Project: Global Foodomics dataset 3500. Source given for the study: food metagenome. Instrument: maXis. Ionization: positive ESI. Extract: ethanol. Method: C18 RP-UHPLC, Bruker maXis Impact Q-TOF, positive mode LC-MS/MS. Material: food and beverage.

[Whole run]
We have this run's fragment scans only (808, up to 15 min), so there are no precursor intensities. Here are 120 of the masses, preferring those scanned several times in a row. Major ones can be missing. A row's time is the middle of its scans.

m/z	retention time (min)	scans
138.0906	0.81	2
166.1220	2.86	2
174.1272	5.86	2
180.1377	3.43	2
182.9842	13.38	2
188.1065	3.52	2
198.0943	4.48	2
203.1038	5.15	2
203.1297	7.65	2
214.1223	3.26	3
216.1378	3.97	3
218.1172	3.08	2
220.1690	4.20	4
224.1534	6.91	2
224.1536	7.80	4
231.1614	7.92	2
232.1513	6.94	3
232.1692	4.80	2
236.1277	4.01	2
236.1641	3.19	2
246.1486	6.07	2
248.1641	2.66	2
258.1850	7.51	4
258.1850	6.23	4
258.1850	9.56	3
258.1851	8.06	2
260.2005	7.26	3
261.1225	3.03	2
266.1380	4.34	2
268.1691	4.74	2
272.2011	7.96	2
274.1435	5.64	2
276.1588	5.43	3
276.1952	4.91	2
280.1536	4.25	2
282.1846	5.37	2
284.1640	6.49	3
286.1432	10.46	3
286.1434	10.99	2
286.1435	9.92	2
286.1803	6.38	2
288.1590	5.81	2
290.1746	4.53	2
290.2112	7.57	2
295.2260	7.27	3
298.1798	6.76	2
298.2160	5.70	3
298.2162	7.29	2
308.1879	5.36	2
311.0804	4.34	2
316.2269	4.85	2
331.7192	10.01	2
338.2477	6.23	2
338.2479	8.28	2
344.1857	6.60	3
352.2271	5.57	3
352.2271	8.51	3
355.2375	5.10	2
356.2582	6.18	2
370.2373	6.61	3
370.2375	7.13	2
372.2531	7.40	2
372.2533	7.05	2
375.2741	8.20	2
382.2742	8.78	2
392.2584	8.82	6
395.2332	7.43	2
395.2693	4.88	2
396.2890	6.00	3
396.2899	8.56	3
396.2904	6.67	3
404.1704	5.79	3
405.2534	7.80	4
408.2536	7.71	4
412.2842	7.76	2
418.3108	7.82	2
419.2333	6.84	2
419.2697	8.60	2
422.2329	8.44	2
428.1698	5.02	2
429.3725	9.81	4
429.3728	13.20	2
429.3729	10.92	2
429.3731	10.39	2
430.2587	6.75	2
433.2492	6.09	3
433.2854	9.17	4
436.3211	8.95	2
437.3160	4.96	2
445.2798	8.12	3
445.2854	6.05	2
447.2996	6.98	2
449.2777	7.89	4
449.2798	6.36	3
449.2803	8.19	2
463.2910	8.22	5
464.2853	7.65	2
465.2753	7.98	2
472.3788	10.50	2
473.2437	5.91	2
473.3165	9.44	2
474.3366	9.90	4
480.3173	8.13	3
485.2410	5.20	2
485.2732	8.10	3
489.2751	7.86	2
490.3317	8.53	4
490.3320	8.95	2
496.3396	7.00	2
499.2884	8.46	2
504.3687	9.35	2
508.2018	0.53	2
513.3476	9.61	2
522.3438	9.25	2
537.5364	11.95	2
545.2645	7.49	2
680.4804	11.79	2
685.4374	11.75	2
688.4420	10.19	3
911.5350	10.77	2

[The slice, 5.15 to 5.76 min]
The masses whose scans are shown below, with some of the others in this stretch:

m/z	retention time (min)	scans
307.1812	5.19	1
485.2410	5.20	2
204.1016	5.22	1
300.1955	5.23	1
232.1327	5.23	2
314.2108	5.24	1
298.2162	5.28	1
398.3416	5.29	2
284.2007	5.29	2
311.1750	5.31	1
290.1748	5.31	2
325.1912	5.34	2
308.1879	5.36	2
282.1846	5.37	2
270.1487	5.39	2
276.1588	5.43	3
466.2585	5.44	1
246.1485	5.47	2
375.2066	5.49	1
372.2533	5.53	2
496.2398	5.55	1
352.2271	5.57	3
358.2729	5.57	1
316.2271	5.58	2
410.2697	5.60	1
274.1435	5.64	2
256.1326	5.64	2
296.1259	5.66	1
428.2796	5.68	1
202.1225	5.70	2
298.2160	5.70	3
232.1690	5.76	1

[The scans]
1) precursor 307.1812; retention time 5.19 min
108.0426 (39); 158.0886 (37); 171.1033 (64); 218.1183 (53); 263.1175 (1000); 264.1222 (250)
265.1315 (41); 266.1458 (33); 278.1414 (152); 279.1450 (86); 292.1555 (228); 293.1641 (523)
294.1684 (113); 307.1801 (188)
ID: Formula candidates: C20H23N2O+, score 0.69. Top candidate: [M+H]+ of C20H22N2O. Under C20H23N2O+: fragment formulas: 293.1641 C19H21N2O+, 265.1315 C17H17N2O+, 263.1175 C17H15N2O+.

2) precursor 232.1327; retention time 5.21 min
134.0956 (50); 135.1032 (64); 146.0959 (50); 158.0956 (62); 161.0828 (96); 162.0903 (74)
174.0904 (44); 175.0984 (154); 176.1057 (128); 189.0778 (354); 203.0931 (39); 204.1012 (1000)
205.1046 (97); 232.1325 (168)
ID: Likely formula C14H17NO2 ([M+H]+, ion C14H18NO2+).
Peaks: 232.1325 = precursor; 204.1012 = C12H14NO2+ (loss of C2H4); 176.1057 = C11H14NO+ (loss of C3H4O); 174.0904 = C11H12NO+ (loss of C3H6O); 162.0903 = C10H12NO+ (loss of C4H6O); 158.0956 = C11H12N+ (loss of C3H6O2); 146.0959 = C10H12N+ (loss of C4H6O2); 134.0956 = C9H12N+ (loss of C5H6O2)
Possible structures for C14H17NO2 [M+H]+ (probability): 6-ethoxy-2,2,4-trimethylquinolin-8-one, CCOC1=CC(=O)C2=NC(C)(C)C=C(C)C2=C1: 17%; none of these: 83%

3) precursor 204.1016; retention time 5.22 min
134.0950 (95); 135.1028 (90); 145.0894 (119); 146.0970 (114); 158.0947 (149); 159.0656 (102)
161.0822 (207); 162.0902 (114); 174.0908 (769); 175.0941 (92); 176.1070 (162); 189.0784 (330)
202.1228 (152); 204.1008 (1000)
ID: Composition C12H14NO2+; not identified further.
Peaks: 204.1008 = precursor; 176.1070 = C11H14NO+ (loss of CO); 174.0908 = C11H12NO+ (loss of CH2O); 162.0902 = C10H12NO+ (loss of C2H2O); 158.0947 = C11H12N+ (loss of CH2O2); 146.0970 = C10H12N+ (loss of C2H2O2); 134.0950 = C9H12N+ (loss of C3H2O2)

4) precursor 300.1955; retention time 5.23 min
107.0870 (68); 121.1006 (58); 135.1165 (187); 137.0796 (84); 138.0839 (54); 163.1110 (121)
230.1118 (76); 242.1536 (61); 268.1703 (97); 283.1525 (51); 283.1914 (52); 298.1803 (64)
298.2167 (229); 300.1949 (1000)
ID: Precursor loses CH4O to 268.1703. Fragments with one fitting formula: 135.1165 C10H15+, 121.1006 C9H13+.

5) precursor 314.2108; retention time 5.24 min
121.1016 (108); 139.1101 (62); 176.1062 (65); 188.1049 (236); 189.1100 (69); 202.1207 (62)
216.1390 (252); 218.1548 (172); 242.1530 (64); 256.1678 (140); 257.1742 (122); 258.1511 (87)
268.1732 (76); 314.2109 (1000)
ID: Tentative composition C20H28NO2+.
Peaks: 314.2109 = precursor; 256.1678 = C17H22NO+ (loss of C3H6O); 242.1530 = C16H20NO+ (loss of C4H8O); 218.1548 = C14H20NO+ (loss of C6H8O); 216.1390 = C14H18NO+ (loss of C6H10O); 188.1049 = C12H14NO+; 176.1062 = C11H14NO+; 139.1101 = C9H15O+; 121.1016 = C9H13+
Possible structures for C20H27NO2 [M+H]+ (probability): CC=CC(C)(Cc1ccc(C)o1)c1cc(O)ccc1N(C)CC: 5%; CNc1cc2c(cc1OC)CCC1C2CCC2(C)C(=O)CCC12: 4%; CCOc1cc2c(cc1N)CCC1C2CCC2(C)C(=O)CCC12: 3%; none of these: 88%

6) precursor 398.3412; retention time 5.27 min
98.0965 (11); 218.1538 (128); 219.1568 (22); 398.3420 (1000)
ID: Likely formula C27H43NO ([M+H]+, ion C27H44NO+).
Peaks: 398.3420 = precursor; 218.1538 = C14H20NO+; 98.0965 = C6H12N+
Possible structures for C27H43NO [M+H]+ (probability): Solanidine, CC1CCC2C(C)C3C(CC4C5CC=C6CC(O)CCC6(C)C5CCC43C)N2C1: 17%; C=C(C)C(=O)N(C)CCCc1ccc(C2CCC(CCCCCCC)CC2)cc1: 4%; none of these: 79%

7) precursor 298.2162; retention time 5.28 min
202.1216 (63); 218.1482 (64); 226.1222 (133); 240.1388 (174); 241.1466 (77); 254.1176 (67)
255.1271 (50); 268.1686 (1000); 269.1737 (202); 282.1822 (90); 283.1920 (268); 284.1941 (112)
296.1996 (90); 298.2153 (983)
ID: Tentative composition C20H28NO+.
Peaks: 298.2153 = precursor; 282.1822 = C19H24NO+ (loss of CH4); 268.1686 = C18H22NO+ (loss of C2H6); 240.1388 = C16H18NO+ (loss of C4H10); 226.1222 = C15H16NO+ (loss of C5H12)
Possible structures for C20H27NO [M+H]+ (probability): 2,6-ditert-butyl-4-(4-methoxyphenyl)pyridine, COc1ccc(-c2cc(C(C)(C)C)nc(C(C)(C)C)c2)cc1: 25%; none of these: 75%

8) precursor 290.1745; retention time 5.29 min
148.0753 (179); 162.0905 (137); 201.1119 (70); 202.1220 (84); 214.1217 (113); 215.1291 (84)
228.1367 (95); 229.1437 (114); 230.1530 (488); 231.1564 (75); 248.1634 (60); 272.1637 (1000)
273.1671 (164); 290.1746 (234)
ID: Composition C17H24NO3+; not identified further.
Peaks: 290.1746 = precursor; 272.1637 = C17H22NO2+ (loss of H2O); 248.1634 = C15H22NO2+ (loss of C2H2O); 230.1530 = C15H20NO+ (loss of C2H4O2); 228.1367 = C15H18NO+ (loss of C2H6O2); 214.1217 = C14H16NO+ (loss of C3H8O2); 162.0905 = C10H12NO+; 148.0753 = C9H10NO+

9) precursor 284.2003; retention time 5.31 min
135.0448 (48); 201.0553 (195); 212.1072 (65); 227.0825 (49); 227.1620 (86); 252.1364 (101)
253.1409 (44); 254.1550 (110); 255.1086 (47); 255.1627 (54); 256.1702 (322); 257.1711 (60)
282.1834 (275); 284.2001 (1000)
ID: Tentative composition C19H26NO+.

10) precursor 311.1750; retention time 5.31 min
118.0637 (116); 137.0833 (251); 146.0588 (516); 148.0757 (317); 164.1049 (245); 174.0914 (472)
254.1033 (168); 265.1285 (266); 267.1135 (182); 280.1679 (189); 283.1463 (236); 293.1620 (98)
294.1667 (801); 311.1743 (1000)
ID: Tentative composition C19H23N2O2+.
Peaks: 311.1743 = precursor; 293.1620 = C19H21N2O+ (loss of H2O); 267.1135 = C16H15N2O2+ (loss of C3H8); 174.0914 = C11H12NO+; 164.1049 = C10H14NO+; 148.0757 = C9H10NO+; 146.0588 = C9H8NO+; 118.0637 = C8H8N+

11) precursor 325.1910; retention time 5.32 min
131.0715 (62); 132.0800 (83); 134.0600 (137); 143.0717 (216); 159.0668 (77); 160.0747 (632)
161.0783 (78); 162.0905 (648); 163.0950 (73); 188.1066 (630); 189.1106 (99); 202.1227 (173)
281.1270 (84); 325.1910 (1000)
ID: Composition C20H25N2O2+; not identified further.
Peaks: 325.1910 = precursor; 281.1270 = C17H17N2O2+ (loss of C3H8); 188.1066 = C12H14NO+; 162.0905 = C10H12NO+; 160.0747 = C10H10NO+; 134.0600 = C8H8NO+; 132.0800 = C9H10N+

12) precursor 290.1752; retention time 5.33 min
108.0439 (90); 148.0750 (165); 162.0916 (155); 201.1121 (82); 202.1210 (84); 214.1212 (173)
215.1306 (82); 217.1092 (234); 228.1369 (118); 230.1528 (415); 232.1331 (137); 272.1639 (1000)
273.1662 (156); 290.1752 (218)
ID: Composition C17H24NO3+; not identified further.
Peaks: 290.1752 = precursor; 272.1639 = C17H22NO2+ (loss of H2O); 232.1331 = C14H18NO2+ (loss of C3H6O); 230.1528 = C15H20NO+ (loss of C2H4O2); 228.1369 = C15H18NO+ (loss of C2H6O2); 214.1212 = C14H16NO+ (loss of C3H8O2); 162.0916 = C10H12NO+; 148.0750 = C9H10NO+; 108.0439 = C6H6NO+

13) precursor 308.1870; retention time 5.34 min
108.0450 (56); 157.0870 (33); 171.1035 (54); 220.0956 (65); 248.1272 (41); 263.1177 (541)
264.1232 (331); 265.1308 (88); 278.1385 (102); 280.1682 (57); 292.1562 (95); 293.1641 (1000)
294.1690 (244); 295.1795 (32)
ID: Tentative composition C17H26NO4+. A better scan would help confirm this.

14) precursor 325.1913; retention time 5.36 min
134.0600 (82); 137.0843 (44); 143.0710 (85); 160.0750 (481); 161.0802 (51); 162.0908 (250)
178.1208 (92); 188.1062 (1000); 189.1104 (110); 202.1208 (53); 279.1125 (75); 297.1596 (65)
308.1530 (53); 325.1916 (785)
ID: Composition C20H25N2O2+; not identified further.
Peaks: 325.1916 = precursor; 297.1596 = C18H21N2O2+ (loss of C2H4); 188.1062 = C12H14NO+; 178.1208 = C11H16NO+; 162.0908 = C10H12NO+; 160.0750 = C10H10NO+; 134.0600 = C8H8NO+

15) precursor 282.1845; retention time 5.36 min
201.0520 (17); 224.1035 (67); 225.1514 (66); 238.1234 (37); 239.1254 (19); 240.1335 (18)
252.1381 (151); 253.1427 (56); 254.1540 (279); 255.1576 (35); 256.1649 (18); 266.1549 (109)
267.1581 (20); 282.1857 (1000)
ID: Composition C19H24NO+; not identified further.
Peaks: 282.1857 = precursor; 266.1549 = C18H20NO+ (loss of CH4); 254.1540 = C17H20NO+ (loss of C2H4); 252.1381 = C17H18NO+ (loss of C2H6); 238.1234 = C16H16NO+ (loss of C3H8)

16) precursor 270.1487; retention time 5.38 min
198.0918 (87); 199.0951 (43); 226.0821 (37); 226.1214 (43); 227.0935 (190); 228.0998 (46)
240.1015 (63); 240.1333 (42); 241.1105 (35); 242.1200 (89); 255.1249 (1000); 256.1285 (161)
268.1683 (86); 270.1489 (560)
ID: Likely formula C17H19NO2 ([M+H]+, ion C17H20NO2+).
Peaks: 270.1489 = precursor; 240.1015 = C15H14NO2+ (loss of C2H6); 226.1214 = C15H16NO+ (loss of C2H4O); 198.0918 = C13H12NO+ (loss of C4H8O)

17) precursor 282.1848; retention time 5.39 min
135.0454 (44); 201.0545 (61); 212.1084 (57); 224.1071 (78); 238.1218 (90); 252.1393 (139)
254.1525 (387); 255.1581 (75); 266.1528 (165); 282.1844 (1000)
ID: Composition C19H24NO+; not identified further.
Peaks: 282.1844 = precursor; 266.1528 = C18H20NO+ (loss of CH4); 254.1525 = C17H20NO+ (loss of C2H4); 252.1393 = C17H18NO+ (loss of C2H6); 238.1218 = C16H16NO+ (loss of C3H8); 224.1071 = C15H14NO+ (loss of C4H10)

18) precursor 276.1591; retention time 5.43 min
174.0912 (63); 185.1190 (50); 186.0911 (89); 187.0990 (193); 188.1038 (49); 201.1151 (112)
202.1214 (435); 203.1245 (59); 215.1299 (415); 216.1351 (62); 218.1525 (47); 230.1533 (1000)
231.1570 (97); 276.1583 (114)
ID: Likely formula C16H21NO3 ([M+H]+, ion C16H22NO3+).
Peaks: 276.1583 = precursor; 230.1533 = C15H20NO+ (loss of CH2O2); 218.1525 = C14H20NO+ (loss of C2H2O2); 186.0911 = C12H12NO+ (loss of C4H10O2); 174.0912 = C11H12NO+

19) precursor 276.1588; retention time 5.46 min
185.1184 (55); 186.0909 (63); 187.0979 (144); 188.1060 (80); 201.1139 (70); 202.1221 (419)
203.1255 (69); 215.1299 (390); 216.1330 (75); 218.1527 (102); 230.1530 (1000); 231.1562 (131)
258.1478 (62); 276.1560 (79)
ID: Likely formula C16H21NO3 ([M+H]+, ion C16H22NO3+).
Peaks: 276.1560 = precursor; 258.1478 = C16H20NO2+ (loss of H2O); 230.1530 = C15H20NO+ (loss of CH2O2); 218.1527 = C14H20NO+ (loss of C2H2O2); 188.1060 = C12H14NO+ (loss of C4H8O2); 186.0909 = C12H12NO+ (loss of C4H10O2)

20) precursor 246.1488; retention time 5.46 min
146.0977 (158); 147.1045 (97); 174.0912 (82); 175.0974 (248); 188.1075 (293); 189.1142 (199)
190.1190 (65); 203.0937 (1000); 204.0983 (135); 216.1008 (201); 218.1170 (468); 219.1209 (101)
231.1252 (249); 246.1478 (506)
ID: Composition C15H20NO2+; not identified further.
Peaks: 246.1478 = precursor; 218.1170 = C13H16NO2+ (loss of C2H4); 216.1008 = C13H14NO2+ (loss of C2H6); 188.1075 = C12H14NO+ (loss of C3H6O); 174.0912 = C11H12NO+ (loss of C4H8O)

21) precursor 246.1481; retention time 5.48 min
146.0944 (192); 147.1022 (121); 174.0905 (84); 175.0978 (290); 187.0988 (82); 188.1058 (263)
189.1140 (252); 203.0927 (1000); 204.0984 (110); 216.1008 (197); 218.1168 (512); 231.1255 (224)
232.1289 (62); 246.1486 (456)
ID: Composition C15H20NO2+; not identified further.
Peaks: 246.1486 = precursor; 218.1168 = C13H16NO2+ (loss of C2H4); 216.1008 = C13H14NO2+ (loss of C2H6); 188.1058 = C12H14NO+ (loss of C3H6O); 174.0905 = C11H12NO+ (loss of C4H8O); 146.0944 = C10H12N+

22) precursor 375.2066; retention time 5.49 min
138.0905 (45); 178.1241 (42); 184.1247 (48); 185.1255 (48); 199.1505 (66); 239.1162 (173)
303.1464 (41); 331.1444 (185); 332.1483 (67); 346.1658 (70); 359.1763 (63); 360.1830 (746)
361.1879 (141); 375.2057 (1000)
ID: Likely formula C24H26N2O2 ([M+H]+, ion C24H27N2O2+).
Peaks: 375.2057 = precursor; 359.1763 = C23H23N2O2+ (loss of CH4); 331.1444 = C21H19N2O2+ (loss of C3H8); 303.1464 = C20H19N2O+ (loss of C4H8O); 239.1162 = C15H15N2O+; 138.0905 = C8H12NO+

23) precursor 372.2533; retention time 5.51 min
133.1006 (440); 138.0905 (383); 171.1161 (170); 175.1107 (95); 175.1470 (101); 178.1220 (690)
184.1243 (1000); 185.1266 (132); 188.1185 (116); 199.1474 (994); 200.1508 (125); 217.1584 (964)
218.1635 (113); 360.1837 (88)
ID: Tentative composition C23H34NO3+.
Peaks: 217.1584 = C15H21O+; 199.1474 = C15H19+; 178.1220 = C11H16NO+; 175.1470 = C13H19+; 175.1107 = C12H15O+; 171.1161 = C13H15+; 138.0905 = C8H12NO+; 133.1006 = C10H13+

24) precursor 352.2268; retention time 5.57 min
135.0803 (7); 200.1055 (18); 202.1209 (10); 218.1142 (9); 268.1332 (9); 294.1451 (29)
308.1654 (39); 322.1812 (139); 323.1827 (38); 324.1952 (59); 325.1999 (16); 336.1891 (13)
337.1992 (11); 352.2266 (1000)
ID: Tentative composition C23H30NO2+.
Peaks: 352.2266 = precursor; 324.1952 = C21H26NO2+ (loss of C2H4); 322.1812 = C21H24NO2+ (loss of C2H6); 308.1654 = C20H22NO2+ (loss of C3H8); 294.1451 = C19H20NO2+ (loss of C4H10); 268.1332 = C17H18NO2+ (loss of C6H12); 200.1055 = C13H14NO+; 135.0803 = C9H11O+

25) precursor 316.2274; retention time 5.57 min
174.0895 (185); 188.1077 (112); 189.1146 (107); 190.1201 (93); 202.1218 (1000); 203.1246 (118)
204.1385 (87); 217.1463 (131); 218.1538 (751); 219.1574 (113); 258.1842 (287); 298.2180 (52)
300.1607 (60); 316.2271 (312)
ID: Likely formula C20H29NO2 ([M+H]+, ion C20H30NO2+).
Peaks: 316.2271 = precursor; 258.1842 = C17H24NO+ (loss of C3H6O); 218.1538 = C14H20NO+ (loss of C6H10O); 204.1385 = C13H18NO+; 190.1201 = C12H16NO+; 188.1077 = C12H14NO+; 174.0895 = C11H12NO+

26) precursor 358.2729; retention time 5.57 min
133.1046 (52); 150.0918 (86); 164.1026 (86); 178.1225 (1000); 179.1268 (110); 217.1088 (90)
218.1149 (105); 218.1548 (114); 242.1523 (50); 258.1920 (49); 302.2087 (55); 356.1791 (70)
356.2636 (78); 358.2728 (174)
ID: Formula candidates: C23H36NO2+, score 0.71. Top candidate: [M+H]+ of C23H35NO2. Under C23H36NO2+: fragments: 302.2087 C19H28NO2+, 242.1523 C16H20NO+, 218.1548 C14H20NO+, 218.1149 C13H16NO2+, 178.1225 C11H16NO+, 150.0918 C9H12NO+.

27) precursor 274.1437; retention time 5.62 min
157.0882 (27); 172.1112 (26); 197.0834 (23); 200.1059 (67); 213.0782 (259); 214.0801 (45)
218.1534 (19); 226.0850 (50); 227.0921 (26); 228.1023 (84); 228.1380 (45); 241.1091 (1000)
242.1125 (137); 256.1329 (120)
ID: Likely formula C16H19NO3 ([M+H]+, ion C16H20NO3+).
Peaks: 256.1329 = C16H18NO2+ (loss of H2O); 228.1380 = C15H18NO+ (loss of CH2O2); 228.1023 = C14H14NO2+ (loss of C2H6O); 226.0850 = C14H12NO2+; 200.1059 = C13H14NO+ (loss of C3H6O2)

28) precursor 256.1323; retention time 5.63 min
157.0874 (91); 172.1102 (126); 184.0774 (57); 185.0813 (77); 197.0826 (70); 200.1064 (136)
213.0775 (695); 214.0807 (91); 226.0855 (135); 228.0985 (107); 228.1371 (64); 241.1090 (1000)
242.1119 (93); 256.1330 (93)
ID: Elutes with scan 27, and the two masses fit one molecule, C16H19NO3, as [M+H]+ there and [M+H-H2O]+ here. The ion is then C16H18NO2+.
Peaks: 256.1330 = precursor; 228.1371 = C15H18NO+ (loss of CO); 226.0855 = C14H12NO2+ (loss of C2H6); 200.1064 = C13H14NO+ (loss of C3H4O); 172.1102 = C12H14N+ (loss of C4H4O2)
Possible structures for C16H17NO2 [M+H]+ (probability): Coumarin 102, Cc1cc(=O)oc2c3c4c(cc12)CCCN4CCC3: 44%; CNc1ccc(-c2cc3c(cc2C)OCCO3)cc1: 3%; none of these: 53%

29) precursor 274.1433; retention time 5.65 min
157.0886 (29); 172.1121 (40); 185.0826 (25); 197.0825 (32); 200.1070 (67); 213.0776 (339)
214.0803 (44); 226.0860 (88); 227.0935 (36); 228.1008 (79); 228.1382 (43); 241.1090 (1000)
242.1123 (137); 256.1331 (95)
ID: Likely formula C16H19NO3 ([M+H]+, ion C16H20NO3+).
Peaks: 256.1331 = C16H18NO2+ (loss of H2O); 228.1382 = C15H18NO+ (loss of CH2O2); 228.1008 = C14H14NO2+ (loss of C2H6O); 226.0860 = C14H12NO2+; 200.1070 = C13H14NO+ (loss of C3H6O2); 172.1121 = C12H14N+

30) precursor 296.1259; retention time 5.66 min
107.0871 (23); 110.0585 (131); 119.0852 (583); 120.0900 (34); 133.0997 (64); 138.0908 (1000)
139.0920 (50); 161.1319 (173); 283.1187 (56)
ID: Elutes with scan 27, and the two masses fit one molecule, C16H19NO3, as [M+H]+ there and [M+Na]+ here. The ion is then C16H19NNaO3+.
Peaks: 161.1319 = C12H17+; 138.0908 = C8H12NO+; 133.0997 = C10H13+; 119.0852 = C9H11+

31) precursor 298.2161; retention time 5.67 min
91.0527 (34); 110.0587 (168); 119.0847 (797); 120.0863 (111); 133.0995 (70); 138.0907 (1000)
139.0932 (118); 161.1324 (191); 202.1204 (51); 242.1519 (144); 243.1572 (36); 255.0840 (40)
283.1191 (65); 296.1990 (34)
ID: Tentative composition C20H28NO+.
Peaks: 242.1519 = C16H20NO+ (loss of C4H8); 161.1324 = C12H17+; 138.0907 = C8H12NO+; 133.0995 = C10H13+; 119.0847 = C9H11+; 110.0587 = C6H8NO+
Possible structures for C20H27NO [M+H]+ (probability): 2,3-dimethyl-4-[1-[4-(2-methylpropyl)phenyl]ethoxy]aniline, Cc1c(N)ccc(OC(C)c2ccc(CC(C)C)cc2)c1C: 13%; 2,6-dimethyl-4-[1-[4-(2-methylpropyl)phenyl]ethoxy]aniline, Cc1cc(OC(C)c2ccc(CC(C)C)cc2)cc(C)c1N: 7%; 3,5-dimethyl-4-[1-[4-(2-methylpropyl)phenyl]ethoxy]aniline, Cc1cc(N)cc(C)c1OC(C)c1ccc(CC(C)C)cc1: 6%; none of these: 74%

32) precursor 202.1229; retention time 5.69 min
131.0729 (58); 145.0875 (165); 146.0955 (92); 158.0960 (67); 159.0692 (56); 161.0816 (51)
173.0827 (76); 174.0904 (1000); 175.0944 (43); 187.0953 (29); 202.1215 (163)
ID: Composition C13H16NO+; not identified further. Likely class: Quinolines and derivatives.
Peaks: 174.0904 = C11H12NO+ (loss of C2H4); 158.0960 = C11H12N+ (loss of C2H4O); 146.0955 = C10H12N+ (loss of C3H4O)

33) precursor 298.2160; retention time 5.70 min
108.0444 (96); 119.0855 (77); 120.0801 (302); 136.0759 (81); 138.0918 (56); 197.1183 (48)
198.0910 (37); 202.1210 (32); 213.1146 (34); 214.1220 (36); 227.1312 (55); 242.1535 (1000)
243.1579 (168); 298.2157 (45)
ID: Likely formula C20H27NO ([M+H]+, ion C20H28NO+).
Peaks: 298.2157 = precursor; 242.1535 = C16H20NO+ (loss of C4H8); 138.0918 = C8H12NO+; 136.0759 = C8H10NO+; 120.0801 = C8H10N+; 119.0855 = C9H11+; 108.0444 = C6H6NO+

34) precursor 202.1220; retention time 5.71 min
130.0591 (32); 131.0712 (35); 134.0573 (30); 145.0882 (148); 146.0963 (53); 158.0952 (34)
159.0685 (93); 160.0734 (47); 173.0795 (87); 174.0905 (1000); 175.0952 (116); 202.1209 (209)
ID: Composition C13H16NO+; not identified further. Likely class: Quinolines and derivatives.
Peaks: 174.0905 = C11H12NO+ (loss of C2H4); 146.0963 = C10H12N+ (loss of C3H4O)

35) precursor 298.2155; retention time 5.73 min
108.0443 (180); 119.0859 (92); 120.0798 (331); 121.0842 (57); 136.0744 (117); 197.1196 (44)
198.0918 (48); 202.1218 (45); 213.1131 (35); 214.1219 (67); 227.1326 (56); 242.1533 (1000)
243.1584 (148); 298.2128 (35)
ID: Likely formula C20H27NO ([M+H]+, ion C20H28NO+).
Peaks: 298.2128 = precursor; 242.1533 = C16H20NO+ (loss of C4H8); 214.1219 = C14H16NO+ (loss of C6H12); 198.0918 = C13H12NO+; 136.0744 = C8H10NO+; 120.0798 = C8H10N+; 119.0859 = C9H11+; 108.0443 = C6H6NO+

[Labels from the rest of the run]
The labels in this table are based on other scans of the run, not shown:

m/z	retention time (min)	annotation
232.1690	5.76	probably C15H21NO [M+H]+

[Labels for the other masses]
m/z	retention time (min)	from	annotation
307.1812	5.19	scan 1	unknown
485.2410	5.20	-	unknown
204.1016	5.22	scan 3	C12H14NO2+
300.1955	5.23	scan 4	unknown
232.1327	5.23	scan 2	probably C14H17NO2 [M+H]+
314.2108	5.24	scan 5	tentatively C20H28NO2+
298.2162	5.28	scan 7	tentatively C20H28NO+
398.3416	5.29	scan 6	probably C27H43NO [M+H]+
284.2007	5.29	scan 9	tentatively C19H26NO+
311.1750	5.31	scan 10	tentatively C19H23N2O2+
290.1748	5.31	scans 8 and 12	C17H24NO3+
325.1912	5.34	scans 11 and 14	C20H25N2O2+
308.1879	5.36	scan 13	tentatively C17H26NO4+
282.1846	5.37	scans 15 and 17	C19H24NO+
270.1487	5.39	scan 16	probably C17H19NO2 [M+H]+
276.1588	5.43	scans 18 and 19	probably C16H21NO3 [M+H]+
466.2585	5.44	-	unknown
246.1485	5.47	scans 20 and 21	C15H20NO2+
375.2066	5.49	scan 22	probably C24H26N2O2 [M+H]+
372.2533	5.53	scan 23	tentatively C23H34NO3+
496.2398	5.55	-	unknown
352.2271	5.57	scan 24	tentatively C23H30NO2+
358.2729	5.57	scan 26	unknown
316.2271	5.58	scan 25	probably C20H29NO2 [M+H]+
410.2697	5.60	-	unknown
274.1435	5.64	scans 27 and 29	probably C16H19NO3 [M+H]+
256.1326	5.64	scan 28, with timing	probably [M+H-H2O]+ of the molecule that gives 274.1435 (C16H19NO3)
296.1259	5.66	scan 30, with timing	probably [M+Na]+ of the molecule that gives 274.1435 (C16H19NO3)
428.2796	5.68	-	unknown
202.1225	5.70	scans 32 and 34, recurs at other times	C13H16NO+ (perhaps background, or a peak's tail)
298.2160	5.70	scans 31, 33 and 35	probably C20H27NO [M+H]+

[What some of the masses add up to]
- At 5.64 min, 3 masses probably come from one molecule, C16H19NO3: 274.1435 [M+H]+, 296.1259 [M+Na]+ and 256.1326 [M+H-H2O]+.